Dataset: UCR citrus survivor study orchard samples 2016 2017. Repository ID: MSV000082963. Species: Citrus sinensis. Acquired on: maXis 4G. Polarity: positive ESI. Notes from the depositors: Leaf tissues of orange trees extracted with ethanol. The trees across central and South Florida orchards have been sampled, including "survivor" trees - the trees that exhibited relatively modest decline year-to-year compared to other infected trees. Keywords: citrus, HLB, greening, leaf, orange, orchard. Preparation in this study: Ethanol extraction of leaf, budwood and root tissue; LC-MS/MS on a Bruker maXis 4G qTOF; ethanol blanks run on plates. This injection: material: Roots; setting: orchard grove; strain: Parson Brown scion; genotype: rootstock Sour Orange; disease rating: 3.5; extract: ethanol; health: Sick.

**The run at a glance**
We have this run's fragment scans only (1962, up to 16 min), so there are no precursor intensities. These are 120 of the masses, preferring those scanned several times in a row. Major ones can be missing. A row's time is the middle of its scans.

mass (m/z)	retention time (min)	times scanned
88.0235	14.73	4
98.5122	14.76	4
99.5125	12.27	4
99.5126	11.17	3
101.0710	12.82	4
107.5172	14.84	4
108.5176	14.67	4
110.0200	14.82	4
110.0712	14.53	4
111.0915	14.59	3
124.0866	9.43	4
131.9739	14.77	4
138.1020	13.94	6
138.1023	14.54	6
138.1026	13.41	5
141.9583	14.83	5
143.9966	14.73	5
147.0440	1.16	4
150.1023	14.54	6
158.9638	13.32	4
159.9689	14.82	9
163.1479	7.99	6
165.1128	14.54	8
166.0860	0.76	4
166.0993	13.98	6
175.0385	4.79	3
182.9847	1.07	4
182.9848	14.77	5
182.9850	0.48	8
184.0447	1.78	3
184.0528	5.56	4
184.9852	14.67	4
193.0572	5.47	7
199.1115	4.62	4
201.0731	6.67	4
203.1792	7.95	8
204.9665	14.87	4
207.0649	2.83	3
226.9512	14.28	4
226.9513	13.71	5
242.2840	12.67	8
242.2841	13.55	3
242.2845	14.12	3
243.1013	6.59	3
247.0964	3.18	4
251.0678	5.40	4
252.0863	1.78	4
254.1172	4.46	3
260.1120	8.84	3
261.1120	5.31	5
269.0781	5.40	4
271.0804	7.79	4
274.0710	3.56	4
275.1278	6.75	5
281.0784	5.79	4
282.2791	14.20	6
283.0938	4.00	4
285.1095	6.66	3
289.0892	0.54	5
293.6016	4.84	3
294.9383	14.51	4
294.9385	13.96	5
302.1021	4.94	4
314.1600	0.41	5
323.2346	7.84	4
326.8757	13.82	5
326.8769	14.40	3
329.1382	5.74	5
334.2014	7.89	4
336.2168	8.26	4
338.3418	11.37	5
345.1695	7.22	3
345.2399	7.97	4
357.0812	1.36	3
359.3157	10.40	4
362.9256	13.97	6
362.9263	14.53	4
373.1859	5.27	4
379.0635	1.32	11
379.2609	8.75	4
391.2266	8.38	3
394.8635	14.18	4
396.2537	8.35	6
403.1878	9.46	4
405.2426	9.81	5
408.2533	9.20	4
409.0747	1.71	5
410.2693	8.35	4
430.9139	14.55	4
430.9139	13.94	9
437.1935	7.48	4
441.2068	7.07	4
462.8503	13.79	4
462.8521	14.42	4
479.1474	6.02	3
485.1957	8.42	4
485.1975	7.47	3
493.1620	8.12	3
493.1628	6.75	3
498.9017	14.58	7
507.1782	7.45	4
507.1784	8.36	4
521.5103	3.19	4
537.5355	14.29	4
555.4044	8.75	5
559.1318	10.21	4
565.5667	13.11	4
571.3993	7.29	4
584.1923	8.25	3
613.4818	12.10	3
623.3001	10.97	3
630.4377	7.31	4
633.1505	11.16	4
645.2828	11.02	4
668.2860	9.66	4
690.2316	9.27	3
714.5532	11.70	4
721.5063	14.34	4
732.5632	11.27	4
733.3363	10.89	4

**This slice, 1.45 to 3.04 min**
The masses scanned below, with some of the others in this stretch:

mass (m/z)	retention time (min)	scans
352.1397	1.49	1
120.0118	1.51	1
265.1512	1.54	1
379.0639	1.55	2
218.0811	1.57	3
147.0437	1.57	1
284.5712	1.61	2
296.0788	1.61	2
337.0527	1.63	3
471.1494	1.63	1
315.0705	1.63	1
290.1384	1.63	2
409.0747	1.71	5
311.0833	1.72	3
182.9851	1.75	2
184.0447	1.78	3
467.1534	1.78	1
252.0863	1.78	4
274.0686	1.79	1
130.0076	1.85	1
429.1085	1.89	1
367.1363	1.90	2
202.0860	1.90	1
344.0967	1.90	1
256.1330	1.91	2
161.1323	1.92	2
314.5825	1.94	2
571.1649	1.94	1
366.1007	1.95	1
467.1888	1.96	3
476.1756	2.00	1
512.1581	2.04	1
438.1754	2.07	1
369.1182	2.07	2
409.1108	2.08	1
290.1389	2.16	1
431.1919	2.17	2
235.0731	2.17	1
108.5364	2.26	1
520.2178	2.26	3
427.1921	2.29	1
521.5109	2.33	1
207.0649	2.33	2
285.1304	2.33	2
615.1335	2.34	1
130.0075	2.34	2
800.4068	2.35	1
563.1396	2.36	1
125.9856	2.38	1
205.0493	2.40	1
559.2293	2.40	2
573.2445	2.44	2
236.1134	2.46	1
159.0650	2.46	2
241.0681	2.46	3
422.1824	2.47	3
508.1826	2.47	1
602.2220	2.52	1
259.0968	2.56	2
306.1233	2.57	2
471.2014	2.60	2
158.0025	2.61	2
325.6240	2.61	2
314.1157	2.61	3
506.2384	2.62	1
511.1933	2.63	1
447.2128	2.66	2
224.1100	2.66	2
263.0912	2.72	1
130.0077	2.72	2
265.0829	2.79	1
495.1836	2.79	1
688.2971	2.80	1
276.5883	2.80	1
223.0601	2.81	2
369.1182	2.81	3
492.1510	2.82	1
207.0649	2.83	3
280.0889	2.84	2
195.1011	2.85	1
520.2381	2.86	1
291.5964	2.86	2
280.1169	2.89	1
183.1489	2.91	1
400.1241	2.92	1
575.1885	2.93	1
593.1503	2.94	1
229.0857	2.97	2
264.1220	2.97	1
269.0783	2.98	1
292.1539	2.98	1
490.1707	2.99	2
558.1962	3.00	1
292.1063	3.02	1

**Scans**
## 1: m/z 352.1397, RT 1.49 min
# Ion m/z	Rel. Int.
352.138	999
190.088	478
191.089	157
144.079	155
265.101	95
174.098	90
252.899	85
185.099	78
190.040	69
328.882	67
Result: Composition C17H22NO7+; not identified further. This scan alone may not settle the call.

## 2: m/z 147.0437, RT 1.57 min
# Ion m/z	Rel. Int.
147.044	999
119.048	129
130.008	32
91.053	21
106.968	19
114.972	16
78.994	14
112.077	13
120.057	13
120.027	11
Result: Composition C9H7O2+; not identified further. This scan alone may not settle the call.
Peaks:
  91.053 C7H7+ (loss of C2O2)
  119.048 C8H7O+ (loss of CO)
  147.044 C9H7O2+ precursor

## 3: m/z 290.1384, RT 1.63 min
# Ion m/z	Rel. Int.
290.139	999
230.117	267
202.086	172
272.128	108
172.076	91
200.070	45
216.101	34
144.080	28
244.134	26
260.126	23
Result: Likely formula C16H19NO4 ([M+H]+, ion C16H20NO4+). Likely class: Quinolines and derivatives.
Peaks:
  144.080 C10H10N+ (loss of C6H10O4)
  172.076 C11H10NO+ (loss of C5H10O3)
  200.070 C12H10NO2+ (loss of C4H10O2)
  202.086 C12H12NO2+ (loss of C4H8O2)
  216.101 C13H14NO2+ (loss of C3H6O2)
  230.117 C14H16NO2+ (loss of C2H4O2)
  244.134 C15H18NO2+ (loss of CH2O2)
  260.126 C15H18NO3+ (loss of CH2O)
  272.128 C16H18NO3+ (loss of H2O)
  290.139 C16H20NO4+ precursor

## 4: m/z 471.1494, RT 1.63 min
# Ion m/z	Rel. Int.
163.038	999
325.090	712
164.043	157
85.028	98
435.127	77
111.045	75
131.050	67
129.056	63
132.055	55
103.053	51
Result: Likely formula C21H26O12 ([M+H]+, ion C21H27O12+).
Ranked candidates for C21H26O12 [M+H]+:
  CC1OC(OCC2OC(Oc3ccc4ccc(=O)oc4c3)C(O)C(O)C2O)C(O)C(O)C1O 0.43
  CC1OC(OC2C(Oc3ccc4ccc(=O)oc4c3)OC(CO)C(O)C2O)C(O)C(O)C1O 0.06
  other 0.51
Peaks:
  85.028 C4H5O2+
  111.045 C6H7O2+
  129.056 C6H9O3+
  131.050 C9H7O+
  163.038 C9H7O3+
  325.090 C15H17O8+ (loss of C6H10O4)
  435.127 C21H23O10+ (loss of 2 H2O)

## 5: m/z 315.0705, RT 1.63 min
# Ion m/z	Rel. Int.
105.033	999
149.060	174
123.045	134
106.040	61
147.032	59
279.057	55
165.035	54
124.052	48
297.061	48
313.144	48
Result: Composition C13H15O9+; not identified further. This ion alone may not settle the call.
Peaks:
  105.033 C7H5O+
  123.045 C7H7O2+ (loss of C6H8O7)
  149.060 C9H9O2+ (loss of C4H6O7)
  297.061 C13H13O8+ (loss of H2O)

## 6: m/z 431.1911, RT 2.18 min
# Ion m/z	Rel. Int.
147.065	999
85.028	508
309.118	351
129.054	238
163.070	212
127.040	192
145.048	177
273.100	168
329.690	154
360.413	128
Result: Tentative composition C20H31O10+.
Peaks:
  85.028 C4H5O2+
  127.040 C6H7O3+
  129.054 C6H9O3+
  147.065 C6H11O4+
  309.118 C12H21O9+ (loss of C8H10O)

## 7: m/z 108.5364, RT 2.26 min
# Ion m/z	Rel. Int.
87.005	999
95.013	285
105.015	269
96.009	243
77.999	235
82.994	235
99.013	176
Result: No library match. No confident formula.

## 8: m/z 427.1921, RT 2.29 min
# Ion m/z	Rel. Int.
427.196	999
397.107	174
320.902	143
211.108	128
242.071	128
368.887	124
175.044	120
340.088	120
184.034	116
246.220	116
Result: Tentative composition C19H32NaO9+. This ion alone may not settle the call.

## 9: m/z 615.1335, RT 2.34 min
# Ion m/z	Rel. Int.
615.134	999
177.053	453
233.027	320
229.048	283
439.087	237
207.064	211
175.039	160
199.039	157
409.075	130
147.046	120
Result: Likely formula C27H28O15 ([M+Na]+, ion C27H28NaO15+). This scan alone may not settle the call.
Ranked candidates for C27H28O15 [M+Na]+:
  COc1cc(C=CC(=O)OC(C(=O)O)C(O)C(O)C(OC(=O)C=Cc2cc(OC)c(O)c(OC)c2)C(=O)O)ccc1O (in silico) 0.11
  COc1cc(C=CC(=O)OC(C(O)C(=O)O)C(O)C(OC(=O)C=Cc2cc(OC)c(O)c(OC)c2)C(=O)O)ccc1O (in silico) 0.05
  COc1cc(C=CC(=O)OC(C(=O)O)C(O)C(OC(=O)C=Cc2cc(OC)c(O)c(OC)c2)C(O)C(=O)O)ccc1O (in silico) 0.03
  other 0.81
Peaks:
  175.039 C10H7O3+
  199.039 C12H7O3+
  615.134 C27H28NaO15+ precursor

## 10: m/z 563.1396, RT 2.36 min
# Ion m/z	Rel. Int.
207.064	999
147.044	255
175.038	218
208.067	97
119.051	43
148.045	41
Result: Likely formula C26H26O14 ([M+H]+, ion C26H27O14+).
Ranked candidates for C26H26O14 [M+H]+:
  COc1cc(C=CC(=O)C(O)(C(=O)O)C(O)(C(=O)O)C(=O)C=Cc2cc(OC)c(O)c(OC)c2)cc(OC)c1O 0.09
  COc1cc(C=CC(=O)OC(C(=O)O)C(OC(=O)C=Cc2cc(OC)c(O)c(OC)c2)C(=O)O)cc(OC)c1O (in silico) 0.08
  other 0.83
Peaks:
  147.044 C9H7O2+
  175.038 C10H7O3+
  207.064 C11H11O4+

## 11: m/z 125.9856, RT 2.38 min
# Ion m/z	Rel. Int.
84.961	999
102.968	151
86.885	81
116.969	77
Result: Reads as calcium adduct ion (CaC3H4NO2+). This scan alone may not settle the call.

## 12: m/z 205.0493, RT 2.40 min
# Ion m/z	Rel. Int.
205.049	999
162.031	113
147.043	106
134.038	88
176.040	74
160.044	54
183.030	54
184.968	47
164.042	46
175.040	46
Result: Composition C11H9O4+; not identified further.

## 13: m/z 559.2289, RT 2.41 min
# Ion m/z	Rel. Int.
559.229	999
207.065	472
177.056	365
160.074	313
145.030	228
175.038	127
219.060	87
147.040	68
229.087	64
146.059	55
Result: Likely formula C28H34N2O10 ([M+H]+, ion C28H35N2O10+). This scan alone may not settle the call.
Ranked candidates for C28H34N2O10 [M+H]+:
  CNCCc1c[nH]c2ccc(OC3OC(COC(=O)C=Cc4cc(OC)c(O)c(OC)c4)C(O)C(O)C3O)cc12 (in silico) 0.12
  other 0.88
Peaks:
  145.030 C9H5O2+
  146.059 C9H8NO+
  147.040 C4H7N2O4+
  175.038 C10H7O3+
  177.056 C10H9O3+
  207.065 C11H11O4+
  219.060 C7H11N2O6+
  229.087 C14H13O3+
  559.229 C28H35N2O10+ precursor

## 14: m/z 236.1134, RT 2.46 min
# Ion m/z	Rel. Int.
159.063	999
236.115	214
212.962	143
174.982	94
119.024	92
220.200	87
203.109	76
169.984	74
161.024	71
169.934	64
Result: Composition C9H18NO6+; not identified further. This scan alone may not settle the call. Much of the strong signal is not assigned to this ion.

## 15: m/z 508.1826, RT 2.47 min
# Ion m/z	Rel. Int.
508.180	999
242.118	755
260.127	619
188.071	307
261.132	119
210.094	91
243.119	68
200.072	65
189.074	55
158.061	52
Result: Likely formula C24H29NO11 ([M+H]+, ion C24H30NO11+).
Peaks:
  188.071 C11H10NO2+
  200.072 C12H10NO2+
  242.118 C15H16NO2+
  260.127 C15H18NO3+
  508.180 C24H30NO11+ precursor

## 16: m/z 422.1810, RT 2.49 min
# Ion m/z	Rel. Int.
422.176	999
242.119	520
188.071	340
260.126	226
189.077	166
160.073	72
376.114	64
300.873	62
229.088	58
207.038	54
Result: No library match. Formula candidates: C21H28NO8+, score 0.36. Mass differences fit C6H10O5 to 260.126, C6H12O6 to 242.119.

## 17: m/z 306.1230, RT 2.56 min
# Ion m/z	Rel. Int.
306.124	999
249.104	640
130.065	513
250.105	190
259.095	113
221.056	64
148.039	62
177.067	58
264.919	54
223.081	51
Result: Tentative composition C18H16N3O2+. This scan alone may not settle the call.

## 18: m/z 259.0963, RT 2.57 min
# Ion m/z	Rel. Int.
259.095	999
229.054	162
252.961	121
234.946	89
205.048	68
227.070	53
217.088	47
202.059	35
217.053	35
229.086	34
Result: Tentative composition C15H15O4+.

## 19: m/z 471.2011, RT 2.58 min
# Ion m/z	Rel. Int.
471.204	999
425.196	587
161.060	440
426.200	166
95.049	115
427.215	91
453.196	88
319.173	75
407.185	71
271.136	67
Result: Likely Limonin, CC1(C)OC2CC(=O)OCC23C1CC(=O)C1(C)C3CCC2(C)C(c3ccoc3)OC(=O)C3OC321 (C26H30O8, [M+H]+).
Ranked candidates for C26H30O8 [M+H]+:
  Limonin, CC1(C)OC2CC(=O)OCC23C1CC(=O)C1(C)C3CCC2(C)C(c3ccoc3)OC(=O)C3OC321 0.77
  CC1(O)CC2CC(=O)OCC23C1CC(=O)C1(C)C3CCC2(C)C(c3ccoc3)OC(=O)C3OC321 0.04
  other 0.19
Peaks:
  95.049 C6H7O+
  161.060 C10H9O2+
  271.136 C10H23O8+
  407.185 C25H27O5+ (loss of CH2O2 + H2O)
  425.196 C25H29O6+ (loss of CH2O2)
  471.204 C26H31O8+ precursor

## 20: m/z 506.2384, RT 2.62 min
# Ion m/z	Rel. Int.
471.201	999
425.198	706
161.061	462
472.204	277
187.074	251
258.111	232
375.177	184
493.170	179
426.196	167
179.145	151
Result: Tentative composition C26H36NO9+.
Peaks:
  161.061 C10H9O2+
  187.074 C12H11O2+
  258.111 C15H16NO3+
  375.177 C21H27O6+ (loss of C5H9NO3)
  425.198 C25H29O6+
  471.201 C26H31O8+ (loss of H2O + NH3)

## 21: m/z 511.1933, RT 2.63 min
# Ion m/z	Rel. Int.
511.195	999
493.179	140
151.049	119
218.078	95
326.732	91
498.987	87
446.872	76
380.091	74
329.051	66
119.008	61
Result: Tentative composition C26H32NaO9+. This scan alone may not settle the call.

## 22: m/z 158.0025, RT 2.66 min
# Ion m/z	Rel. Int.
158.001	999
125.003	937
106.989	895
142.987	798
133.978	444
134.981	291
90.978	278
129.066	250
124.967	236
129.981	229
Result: Reads as inorganic or metal-containing ion.

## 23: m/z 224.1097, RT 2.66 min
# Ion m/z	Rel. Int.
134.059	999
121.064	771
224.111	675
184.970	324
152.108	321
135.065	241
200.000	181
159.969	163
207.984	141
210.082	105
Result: Composition C12H18NOS+; not identified further. This scan alone may not settle the call.
Ranked candidates for C12H17NOS [M+H]+:
  S-butyl 2-(methylamino)benzenecarbothioate, CCCCSC(=O)c1ccccc1NC 0.11
  other 0.89
Peaks:
  121.064 C8H9O+ (loss of C4H9NS)
  134.059 C8H8NO+ (loss of C4H10S)
  152.108 C9H14NO+ (loss of C3H4S)
  224.111 C12H18NOS+ precursor

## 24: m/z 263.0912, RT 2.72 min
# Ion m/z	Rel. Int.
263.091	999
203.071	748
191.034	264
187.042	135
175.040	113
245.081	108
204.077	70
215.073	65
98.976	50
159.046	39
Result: Tentatively Khellactone, CC1(C)Oc2ccc3ccc(=O)oc3c2C(O)C1O or a related isomer (C14H14O5, [M+H]+). This scan alone may not settle the call.
Ranked candidates for C14H14O5 [M+H]+:
  Khellactone, CC1(C)Oc2ccc3ccc(=O)oc3c2C(O)C1O 0.31
  CC1(C)Oc2cc3oc(=O)ccc3cc2C(O)C1O 0.07
  other 0.62
Peaks:
  175.040 C10H7O3+ (loss of C4H8O2)
  191.034 C10H7O4+ (loss of C4H8O)
  203.071 C12H11O3+ (loss of C2H4O2)
  245.081 C14H13O4+ (loss of H2O)
  263.091 C14H15O5+ precursor

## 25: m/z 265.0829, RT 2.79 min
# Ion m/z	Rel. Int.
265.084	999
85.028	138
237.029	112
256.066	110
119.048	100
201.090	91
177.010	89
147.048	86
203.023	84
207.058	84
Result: Composition C15H14NaO3+; not identified further. This ion alone may not settle the call.

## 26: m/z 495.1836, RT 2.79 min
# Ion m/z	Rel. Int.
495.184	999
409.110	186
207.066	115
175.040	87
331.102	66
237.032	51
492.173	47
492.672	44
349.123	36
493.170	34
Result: Tentative composition C22H32NaO11+. This ion alone may not settle the call.
Peaks:
  207.066 C11H11O4+
  349.123 C16H22NaO7+ (loss of C6H10O4)
  495.184 C22H32NaO11+ precursor

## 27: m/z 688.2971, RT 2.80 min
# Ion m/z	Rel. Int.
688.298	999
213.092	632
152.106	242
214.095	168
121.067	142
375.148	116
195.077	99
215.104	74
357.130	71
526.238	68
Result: Tentative composition C35H46NO13+.
Peaks:
  152.106 C9H14NO+
  213.092 C14H13O2+
  357.130 C20H21O6+
  375.148 C13H27O12+
  688.298 C35H46NO13+ precursor

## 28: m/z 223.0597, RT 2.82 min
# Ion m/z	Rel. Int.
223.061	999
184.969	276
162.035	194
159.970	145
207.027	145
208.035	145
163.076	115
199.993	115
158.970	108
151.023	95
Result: Composition C11H11O5+; not identified further. This scan alone may not settle the call.

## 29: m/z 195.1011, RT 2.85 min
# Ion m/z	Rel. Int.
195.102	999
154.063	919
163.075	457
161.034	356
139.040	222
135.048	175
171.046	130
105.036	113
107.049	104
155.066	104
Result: Composition C11H15O3+; not identified further. Likely class: Phenols.
Peaks:
  107.049 C7H7O+ (loss of C4H8O2)
  163.075 C10H11O2+ (loss of CH4O)
  195.102 C11H15O3+ precursor

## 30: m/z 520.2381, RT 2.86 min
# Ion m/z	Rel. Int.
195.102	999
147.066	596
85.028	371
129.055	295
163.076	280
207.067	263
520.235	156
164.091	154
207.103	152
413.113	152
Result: Tentatively C=CCc1cc(OC)c(OC2OC(COC3OC(C)C(O)C(O)C3O)C(O)C(O)C2O)c(OC)c1 or a related isomer (C23H34O12, [M+NH4]+).
Ranked candidates for C23H34O12 [M+NH4]+:
  C=CCc1cc(OC)c(OC2OC(COC3OC(C)C(O)C(O)C3O)C(O)C(O)C2O)c(OC)c1 0.37
  other 0.63
Peaks:
  85.028 C4H5O2+
  129.055 C6H9O3+
  147.066 C6H11O4+
  163.076 C10H11O2+
  164.091 C6H14NO4+
  195.102 C11H15O3+
  207.067 C11H11O4+
  520.235 C23H38NO12+ precursor

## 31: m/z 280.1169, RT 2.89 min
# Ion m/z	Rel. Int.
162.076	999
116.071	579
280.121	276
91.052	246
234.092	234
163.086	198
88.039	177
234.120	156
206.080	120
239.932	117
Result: Likely formula C14H17NO5 ([M+H]+, ion C14H18NO5+).
Ranked candidates for C14H17NO5 [M+H]+:
  2-[(2-phenylacetyl)amino]hexanedioic acid, O=C(O)CCCC(NC(=O)Cc1ccccc1)C(=O)O 0.13
  5-methoxy-5-oxo-2-[(2-phenylacetyl)amino]pentanoic acid, COC(=O)CCC(NC(=O)Cc1ccccc1)C(=O)O 0.04
  other 0.83
Peaks:
  88.039 C3H6NO2+ (loss of C11H12O3)
  116.071 C5H10NO2+ (loss of C9H8O3)
  162.076 C6H12NO4+ (loss of C8H6O)
  206.080 C11H12NO3+ (loss of C3H6O2)
  280.121 C14H18NO5+ precursor

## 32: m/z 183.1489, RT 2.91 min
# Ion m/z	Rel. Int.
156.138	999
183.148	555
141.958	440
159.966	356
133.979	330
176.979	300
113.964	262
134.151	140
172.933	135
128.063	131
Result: Composition C10H19N2O+; not identified further. This scan alone may not settle the call. Much of the strong signal is not assigned to this ion.

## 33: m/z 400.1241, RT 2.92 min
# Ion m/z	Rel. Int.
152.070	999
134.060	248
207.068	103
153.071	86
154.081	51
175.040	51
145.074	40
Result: Likely formula C17H21NO10 ([M+H]+, ion C17H22NO10+). This scan alone may not settle the call.
Peaks:
  134.060 C8H8NO+
  152.070 C8H10NO2+
  175.040 C10H7O3+

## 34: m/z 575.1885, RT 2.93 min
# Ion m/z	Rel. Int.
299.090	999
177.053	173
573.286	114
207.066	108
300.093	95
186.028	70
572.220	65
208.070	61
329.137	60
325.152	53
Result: Tentative composition C30H32NaO10+.
Peaks:
  207.066 C11H11O4+

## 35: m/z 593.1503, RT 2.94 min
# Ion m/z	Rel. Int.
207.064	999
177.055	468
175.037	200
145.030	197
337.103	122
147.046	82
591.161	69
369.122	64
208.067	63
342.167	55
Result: Likely formula C27H28O15 ([M+H]+, ion C27H29O15+). This scan alone may not settle the call.
Peaks:
  175.037 C10H7O3+
  177.055 C10H9O3+
  207.064 C11H11O4+

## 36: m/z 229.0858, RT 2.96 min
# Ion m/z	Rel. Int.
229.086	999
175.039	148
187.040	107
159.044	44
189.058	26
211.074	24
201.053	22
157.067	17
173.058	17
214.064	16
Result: Likely formula C14H12O3 ([M+H]+, ion C14H13O3+). Likely class: Coumarins and derivatives.
Ranked candidates for C14H12O3 [M+H]+:
  Seselin, CC1(C)C=Cc2c(ccc3ccc(=O)oc23)O1 0.09
  angenomalin, C=C(C)C1Cc2c(ccc3ccc(=O)oc23)O1 0.07
  other 0.84
Peaks:
  159.044 C10H7O2+ (loss of C4H6O)
  175.039 C10H7O3+ (loss of C4H6)
  187.040 C11H7O3+ (loss of C3H6)
  201.053 C12H9O3+ (loss of C2H4)
  211.074 C14H11O2+ (loss of H2O)
  229.086 C14H13O3+ precursor

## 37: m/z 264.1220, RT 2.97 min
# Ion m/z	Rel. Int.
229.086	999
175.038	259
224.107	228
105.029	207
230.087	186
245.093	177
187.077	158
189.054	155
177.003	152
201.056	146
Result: Tentative composition C14H18NO4+.
Peaks:
  175.038 C10H7O3+ (loss of C4H11NO)
  189.054 C11H9O3+ (loss of C3H9NO)
  201.056 C12H9O3+
  229.086 C14H13O3+ (loss of H2O + NH3)

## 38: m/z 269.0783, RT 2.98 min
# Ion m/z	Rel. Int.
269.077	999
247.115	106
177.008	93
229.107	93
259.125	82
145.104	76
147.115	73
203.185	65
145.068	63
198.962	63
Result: Composition C14H14NaO4+; not identified further. This ion alone may not settle the call.

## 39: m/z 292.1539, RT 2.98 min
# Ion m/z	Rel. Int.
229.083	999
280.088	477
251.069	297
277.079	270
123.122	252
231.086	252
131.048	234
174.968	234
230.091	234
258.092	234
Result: Tentative composition C16H22NO4+. This ion alone may not settle the call. Much of the strong signal is not assigned to this ion.

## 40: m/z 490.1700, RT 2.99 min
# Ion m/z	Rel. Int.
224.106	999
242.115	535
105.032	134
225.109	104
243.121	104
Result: Likely formula C24H27NO10 ([M+H]+, ion C24H28NO10+).
Ranked candidates for C24H27NO10 [M+H]+:
  O=C(O)CC(=O)OCC1OC(OC(CNC(=O)c2ccccc2)c2ccccc2)C(O)C(O)C1O (in silico) 0.19
  other 0.81
Peaks:
  105.032 C7H5O+
  224.106 C15H14NO+

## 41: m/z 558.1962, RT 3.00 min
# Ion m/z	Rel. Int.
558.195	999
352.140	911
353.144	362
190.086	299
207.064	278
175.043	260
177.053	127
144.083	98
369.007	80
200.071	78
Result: Tentative composition C28H32NO11+. This scan alone may not settle the call.
Peaks:
  177.053 C10H9O3+
  190.086 C11H12NO2+
  200.071 C12H10NO2+
  207.064 C11H11O4+
  352.140 C17H22NO7+
  558.195 C28H32NO11+ precursor

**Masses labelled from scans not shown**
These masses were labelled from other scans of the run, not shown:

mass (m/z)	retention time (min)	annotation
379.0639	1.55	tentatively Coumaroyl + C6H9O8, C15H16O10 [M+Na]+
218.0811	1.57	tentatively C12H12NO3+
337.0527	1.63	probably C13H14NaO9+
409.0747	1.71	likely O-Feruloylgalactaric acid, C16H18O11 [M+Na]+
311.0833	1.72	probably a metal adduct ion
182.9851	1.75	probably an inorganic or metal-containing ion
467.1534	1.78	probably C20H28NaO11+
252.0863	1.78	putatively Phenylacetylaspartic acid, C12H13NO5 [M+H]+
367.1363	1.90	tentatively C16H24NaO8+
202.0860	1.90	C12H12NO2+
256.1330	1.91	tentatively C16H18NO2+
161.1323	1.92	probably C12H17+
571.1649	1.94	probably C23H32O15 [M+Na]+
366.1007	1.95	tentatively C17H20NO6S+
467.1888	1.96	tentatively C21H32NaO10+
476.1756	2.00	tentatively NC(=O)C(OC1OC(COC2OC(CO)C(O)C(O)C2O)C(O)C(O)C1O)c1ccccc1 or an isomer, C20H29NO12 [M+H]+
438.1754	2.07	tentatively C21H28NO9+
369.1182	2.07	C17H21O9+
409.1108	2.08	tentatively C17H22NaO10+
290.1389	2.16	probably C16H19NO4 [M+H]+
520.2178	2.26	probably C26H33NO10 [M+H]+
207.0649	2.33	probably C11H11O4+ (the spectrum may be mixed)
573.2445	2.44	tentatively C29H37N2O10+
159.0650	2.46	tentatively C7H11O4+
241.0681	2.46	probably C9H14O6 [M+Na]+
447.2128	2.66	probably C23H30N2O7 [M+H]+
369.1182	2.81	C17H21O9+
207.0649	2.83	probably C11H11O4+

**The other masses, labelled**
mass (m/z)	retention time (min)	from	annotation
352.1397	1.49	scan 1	probably C17H22NO7+
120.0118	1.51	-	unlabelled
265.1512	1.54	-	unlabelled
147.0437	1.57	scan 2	probably C9H7O2+
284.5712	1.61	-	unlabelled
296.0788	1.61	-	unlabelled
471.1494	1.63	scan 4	probably C21H26O12 [M+H]+
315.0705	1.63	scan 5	probably C13H15O9+
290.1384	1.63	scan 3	probably C16H19NO4 [M+H]+
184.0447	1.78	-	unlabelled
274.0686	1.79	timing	probably [M+Na]+ of the molecule that gives 252.0863 (putatively Phenylacetylaspartic acid)
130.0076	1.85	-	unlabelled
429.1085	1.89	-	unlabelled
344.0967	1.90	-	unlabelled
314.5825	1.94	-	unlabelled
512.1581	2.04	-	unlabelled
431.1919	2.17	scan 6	tentatively C20H31O10+
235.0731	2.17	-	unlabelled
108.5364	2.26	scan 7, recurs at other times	unlabelled (perhaps background, or a peak's tail)
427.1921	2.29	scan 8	tentatively C19H32NaO9+
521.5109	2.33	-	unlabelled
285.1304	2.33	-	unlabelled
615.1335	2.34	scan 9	probably C27H28O15 [M+Na]+
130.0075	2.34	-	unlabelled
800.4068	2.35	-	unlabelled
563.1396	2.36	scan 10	probably C26H26O14 [M+H]+
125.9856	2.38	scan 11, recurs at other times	probably a calcium adduct ion (perhaps background, or a peak's tail)
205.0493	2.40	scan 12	probably C11H9O4+
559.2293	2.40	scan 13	probably C28H34N2O10 [M+H]+
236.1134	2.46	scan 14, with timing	probably [M+NH4]+ of the molecule that gives 241.0681 (C9H14O6)
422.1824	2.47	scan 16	unlabelled
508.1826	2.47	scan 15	probably C24H29NO11 [M+H]+
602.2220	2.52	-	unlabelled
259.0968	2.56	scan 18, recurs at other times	tentatively C15H15O4+ (perhaps background, or a peak's tail)
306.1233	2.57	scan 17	tentatively C18H16N3O2+
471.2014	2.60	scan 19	likely Limonin, C26H30O8 [M+H]+
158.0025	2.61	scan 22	probably an inorganic or metal-containing ion
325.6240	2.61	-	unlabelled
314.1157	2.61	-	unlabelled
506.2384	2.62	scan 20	tentatively C26H36NO9+
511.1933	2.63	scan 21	tentatively C26H32NaO9+
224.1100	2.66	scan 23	probably C12H18NOS+
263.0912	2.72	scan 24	tentatively Khellactone or an isomer, C14H14O5 [M+H]+
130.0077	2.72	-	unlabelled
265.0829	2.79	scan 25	probably C15H14NaO3+
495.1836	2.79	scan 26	tentatively C22H32NaO11+
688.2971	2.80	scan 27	tentatively C35H46NO13+
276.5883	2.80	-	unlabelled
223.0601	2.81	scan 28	probably C11H11O5+
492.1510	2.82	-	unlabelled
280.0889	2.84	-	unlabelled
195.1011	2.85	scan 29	C11H15O3+
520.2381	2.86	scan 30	tentatively C=CCc1cc(OC)c(OC2OC(COC3OC(C)C(O)C(O)C3O)C(O)C(O)C2O)c(OC)c1 or an isomer, C23H34O12 [M+NH4]+
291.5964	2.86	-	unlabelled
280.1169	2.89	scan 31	probably C14H17NO5 [M+H]+
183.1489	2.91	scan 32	probably C10H19N2O+ (the spectrum may be mixed)
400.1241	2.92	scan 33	probably C17H21NO10 [M+H]+
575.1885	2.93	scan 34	tentatively C30H32NaO10+
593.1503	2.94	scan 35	probably C27H28O15 [M+H]+
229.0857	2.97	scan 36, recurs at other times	probably C14H12O3 [M+H]+ (perhaps background, or a peak's tail)
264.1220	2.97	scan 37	tentatively C14H18NO4+
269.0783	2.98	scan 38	probably C14H14NaO4+
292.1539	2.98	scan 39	tentatively C16H22NO4+ (the spectrum may be mixed)
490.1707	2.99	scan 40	probably C24H27NO10 [M+H]+
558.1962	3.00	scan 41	tentatively C28H32NO11+
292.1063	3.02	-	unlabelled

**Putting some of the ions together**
- At 1.78 min, 2 masses probably come from one molecule, putatively Phenylacetylaspartic acid (C12H13NO5): 252.0863 [M+H]+ and 274.0686 [M+Na]+.
- At 2.46 min, 2 masses probably come from one molecule, C9H14O6: 241.0681 [M+Na]+ and 236.1134 [M+NH4]+.